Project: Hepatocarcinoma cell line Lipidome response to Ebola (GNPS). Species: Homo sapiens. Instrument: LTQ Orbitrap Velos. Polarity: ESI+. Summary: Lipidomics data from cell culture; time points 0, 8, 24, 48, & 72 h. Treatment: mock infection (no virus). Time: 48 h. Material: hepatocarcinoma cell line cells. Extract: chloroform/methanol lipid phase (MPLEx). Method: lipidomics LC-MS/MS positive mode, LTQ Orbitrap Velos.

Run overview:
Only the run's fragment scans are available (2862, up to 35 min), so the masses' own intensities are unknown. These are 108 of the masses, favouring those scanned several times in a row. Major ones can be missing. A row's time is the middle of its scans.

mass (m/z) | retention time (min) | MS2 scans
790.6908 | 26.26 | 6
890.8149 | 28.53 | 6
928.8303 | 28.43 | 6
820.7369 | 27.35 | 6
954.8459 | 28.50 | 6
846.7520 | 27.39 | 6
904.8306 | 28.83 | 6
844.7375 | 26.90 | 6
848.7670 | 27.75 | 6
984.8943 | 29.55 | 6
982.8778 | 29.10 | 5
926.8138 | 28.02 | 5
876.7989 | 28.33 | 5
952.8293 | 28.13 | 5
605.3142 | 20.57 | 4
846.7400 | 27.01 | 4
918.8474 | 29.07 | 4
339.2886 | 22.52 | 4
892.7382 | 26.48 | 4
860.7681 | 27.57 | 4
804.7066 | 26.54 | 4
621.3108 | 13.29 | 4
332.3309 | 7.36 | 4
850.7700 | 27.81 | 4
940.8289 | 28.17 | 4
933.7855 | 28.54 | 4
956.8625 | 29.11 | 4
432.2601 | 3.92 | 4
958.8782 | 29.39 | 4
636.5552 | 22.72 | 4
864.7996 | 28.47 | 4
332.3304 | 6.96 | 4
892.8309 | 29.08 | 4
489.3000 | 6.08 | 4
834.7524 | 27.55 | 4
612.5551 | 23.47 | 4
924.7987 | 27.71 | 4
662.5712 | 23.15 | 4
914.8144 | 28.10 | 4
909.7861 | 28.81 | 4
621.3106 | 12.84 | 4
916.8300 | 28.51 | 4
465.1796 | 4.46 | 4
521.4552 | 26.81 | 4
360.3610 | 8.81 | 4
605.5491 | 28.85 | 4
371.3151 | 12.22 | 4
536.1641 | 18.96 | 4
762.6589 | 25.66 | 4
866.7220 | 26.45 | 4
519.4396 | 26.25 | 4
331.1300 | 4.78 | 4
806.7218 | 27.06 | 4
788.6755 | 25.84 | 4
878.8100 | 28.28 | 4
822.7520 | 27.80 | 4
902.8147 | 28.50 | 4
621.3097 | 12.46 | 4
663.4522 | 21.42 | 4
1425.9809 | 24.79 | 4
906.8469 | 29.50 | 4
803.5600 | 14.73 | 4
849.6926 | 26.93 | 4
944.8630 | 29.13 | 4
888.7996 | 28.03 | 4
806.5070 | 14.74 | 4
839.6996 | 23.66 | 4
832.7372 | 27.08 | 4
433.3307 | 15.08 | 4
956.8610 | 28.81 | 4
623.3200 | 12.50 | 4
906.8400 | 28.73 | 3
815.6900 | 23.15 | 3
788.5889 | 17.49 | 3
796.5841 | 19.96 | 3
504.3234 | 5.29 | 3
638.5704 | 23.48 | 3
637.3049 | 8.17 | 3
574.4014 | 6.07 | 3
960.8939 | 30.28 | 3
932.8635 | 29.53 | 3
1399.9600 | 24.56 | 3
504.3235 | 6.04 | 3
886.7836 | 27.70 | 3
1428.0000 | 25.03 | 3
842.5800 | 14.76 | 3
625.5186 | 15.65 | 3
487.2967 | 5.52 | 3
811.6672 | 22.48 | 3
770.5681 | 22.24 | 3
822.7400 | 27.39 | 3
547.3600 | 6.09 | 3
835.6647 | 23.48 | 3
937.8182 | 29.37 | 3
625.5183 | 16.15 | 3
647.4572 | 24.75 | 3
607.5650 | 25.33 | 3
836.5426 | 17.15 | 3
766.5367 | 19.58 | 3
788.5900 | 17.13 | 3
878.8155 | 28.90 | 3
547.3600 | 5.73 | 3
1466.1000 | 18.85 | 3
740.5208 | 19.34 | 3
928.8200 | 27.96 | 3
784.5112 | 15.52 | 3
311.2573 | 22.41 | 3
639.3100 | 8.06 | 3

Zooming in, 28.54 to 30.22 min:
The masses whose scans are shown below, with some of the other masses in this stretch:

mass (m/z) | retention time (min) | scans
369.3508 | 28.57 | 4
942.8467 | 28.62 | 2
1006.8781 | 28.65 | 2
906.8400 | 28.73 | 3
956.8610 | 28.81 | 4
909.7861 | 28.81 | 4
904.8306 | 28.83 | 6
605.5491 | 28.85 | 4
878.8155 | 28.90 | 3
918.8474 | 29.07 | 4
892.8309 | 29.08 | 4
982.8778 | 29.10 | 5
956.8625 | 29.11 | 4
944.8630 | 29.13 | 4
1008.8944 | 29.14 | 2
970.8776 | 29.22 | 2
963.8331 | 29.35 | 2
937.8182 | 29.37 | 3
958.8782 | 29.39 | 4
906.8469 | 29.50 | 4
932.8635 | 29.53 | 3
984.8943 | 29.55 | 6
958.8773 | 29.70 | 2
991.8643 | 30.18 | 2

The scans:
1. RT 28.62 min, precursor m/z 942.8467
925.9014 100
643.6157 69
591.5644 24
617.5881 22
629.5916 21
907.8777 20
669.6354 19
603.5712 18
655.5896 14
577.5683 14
Best ion formula, uncertain: C60H112NO6+.

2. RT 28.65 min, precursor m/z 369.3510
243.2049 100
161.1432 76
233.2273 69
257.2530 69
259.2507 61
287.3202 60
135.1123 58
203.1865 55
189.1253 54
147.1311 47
Best ion formula, uncertain: C27H45+. A better scan would help confirm this. Much of the strong signal is not assigned to this ion.

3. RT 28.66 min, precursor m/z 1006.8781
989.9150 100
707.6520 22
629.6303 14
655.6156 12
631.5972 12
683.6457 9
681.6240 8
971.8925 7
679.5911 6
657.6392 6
Best ion formula, uncertain: C65H116NO6+. Much of the strong signal is not assigned to this ion.

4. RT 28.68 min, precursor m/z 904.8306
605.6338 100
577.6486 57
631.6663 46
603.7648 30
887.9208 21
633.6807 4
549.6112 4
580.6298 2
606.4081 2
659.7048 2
Best ion formula, uncertain: C57H110NO6+. A better scan would help confirm this.

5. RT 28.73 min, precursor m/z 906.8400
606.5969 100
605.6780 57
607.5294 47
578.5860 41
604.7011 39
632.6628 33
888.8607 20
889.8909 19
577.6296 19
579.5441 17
Best ion formula, uncertain: C57H110NO6+. The selected precursor is its M+2 isotope peak. Estimated probability 0.55.

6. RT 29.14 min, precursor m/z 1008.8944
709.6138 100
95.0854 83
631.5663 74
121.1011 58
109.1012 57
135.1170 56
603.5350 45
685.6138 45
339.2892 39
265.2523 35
Level 3: TG 62:6 | C65H114O6 | [M+NH4]+.
Peak assignments:
709.6138 = C47H81O4+
685.6138 = C45H81O4+
631.5663 = C41H75O4+
603.5350 = C39H71O4+
339.2892 = C21H39O3+
265.2523 = C18H33O+
135.1170 = C10H15+
121.1011 = C9H13+
109.1012 = C8H13+
95.0854 = C7H11+

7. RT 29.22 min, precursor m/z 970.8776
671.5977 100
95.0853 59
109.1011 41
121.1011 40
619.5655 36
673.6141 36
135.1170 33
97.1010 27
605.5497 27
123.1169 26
triacylglycerol; TG 59:4; C62H112O6; [M+NH4]+. Sum composition; the individual chains are not resolved.
Peak assignments:
673.6141 = C44H81O4+
671.5977 = C44H79O4+
619.5655 = C40H75O4+
605.5497 = C39H73O4+
135.1170 = C10H15+
123.1169 = C9H15+
121.1011 = C9H13+
109.1011 = C8H13+
97.1010 = C7H13+
95.0853 = C7H11+

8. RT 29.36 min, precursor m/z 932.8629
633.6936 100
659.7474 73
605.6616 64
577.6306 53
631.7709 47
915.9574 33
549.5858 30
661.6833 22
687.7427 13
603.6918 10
The ion is C59H114NO6+. Estimated probability 0.94. Likely class: Glycerolipids.
Peak assignments:
661.6833 = C45H89O2+
633.6936 = C44H89O+
605.6616 = C42H85O+
577.6306 = C40H81O+

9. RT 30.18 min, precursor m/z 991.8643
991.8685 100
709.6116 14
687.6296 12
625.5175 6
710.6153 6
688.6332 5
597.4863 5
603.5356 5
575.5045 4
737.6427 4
Best ion formula, uncertain: C63H116NaO6+.
Peak assignments:
991.8685 = precursor
603.5356 = C39H71O4+
575.5045 = C37H67O4+

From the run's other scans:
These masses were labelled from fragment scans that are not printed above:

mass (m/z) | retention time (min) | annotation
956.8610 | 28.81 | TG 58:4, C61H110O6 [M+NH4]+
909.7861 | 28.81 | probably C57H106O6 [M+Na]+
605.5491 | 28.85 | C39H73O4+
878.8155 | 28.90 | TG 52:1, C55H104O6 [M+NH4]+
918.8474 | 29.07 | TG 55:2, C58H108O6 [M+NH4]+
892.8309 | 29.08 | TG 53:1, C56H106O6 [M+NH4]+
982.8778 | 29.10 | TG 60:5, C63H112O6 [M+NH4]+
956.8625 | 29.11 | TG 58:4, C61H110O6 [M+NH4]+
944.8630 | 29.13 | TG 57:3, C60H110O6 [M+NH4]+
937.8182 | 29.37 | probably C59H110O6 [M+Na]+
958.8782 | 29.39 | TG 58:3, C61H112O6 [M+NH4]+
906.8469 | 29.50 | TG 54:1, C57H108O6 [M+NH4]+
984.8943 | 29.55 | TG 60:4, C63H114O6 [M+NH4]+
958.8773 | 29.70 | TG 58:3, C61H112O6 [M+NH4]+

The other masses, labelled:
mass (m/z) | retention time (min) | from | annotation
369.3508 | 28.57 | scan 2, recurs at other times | tentatively C27H45+ (the spectrum may be mixed) (perhaps background, or a peak's tail)
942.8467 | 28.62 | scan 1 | tentatively C60H112NO6+
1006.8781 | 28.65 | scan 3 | tentatively C65H116NO6+ (the spectrum may be mixed)
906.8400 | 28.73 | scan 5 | perhaps an isotope peak of C57H110NO6+
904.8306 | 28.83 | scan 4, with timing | probably [M+NH4]+ of the molecule that gives 909.7861 (C57H106O6)
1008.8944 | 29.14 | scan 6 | TG 62:6, C65H114O6 [M+NH4]+
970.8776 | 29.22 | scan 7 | TG 59:4, C62H112O6 [M+NH4]+
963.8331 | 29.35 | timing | probably [M+Na]+ of the molecule that gives 958.8782 (TG 58:3)
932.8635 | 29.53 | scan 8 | C59H114NO6+
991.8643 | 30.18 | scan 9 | tentatively C63H116NaO6+

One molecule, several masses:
- At 28.81 min, 2 masses probably come from one molecule, C57H106O6: 909.7861 [M+Na]+ and 904.8306 [M+NH4]+.
- At 29.39 min, 2 masses probably come from one molecule, TG 58:3 (C61H112O6): 958.8782 [M+NH4]+ and 963.8331 [M+Na]+.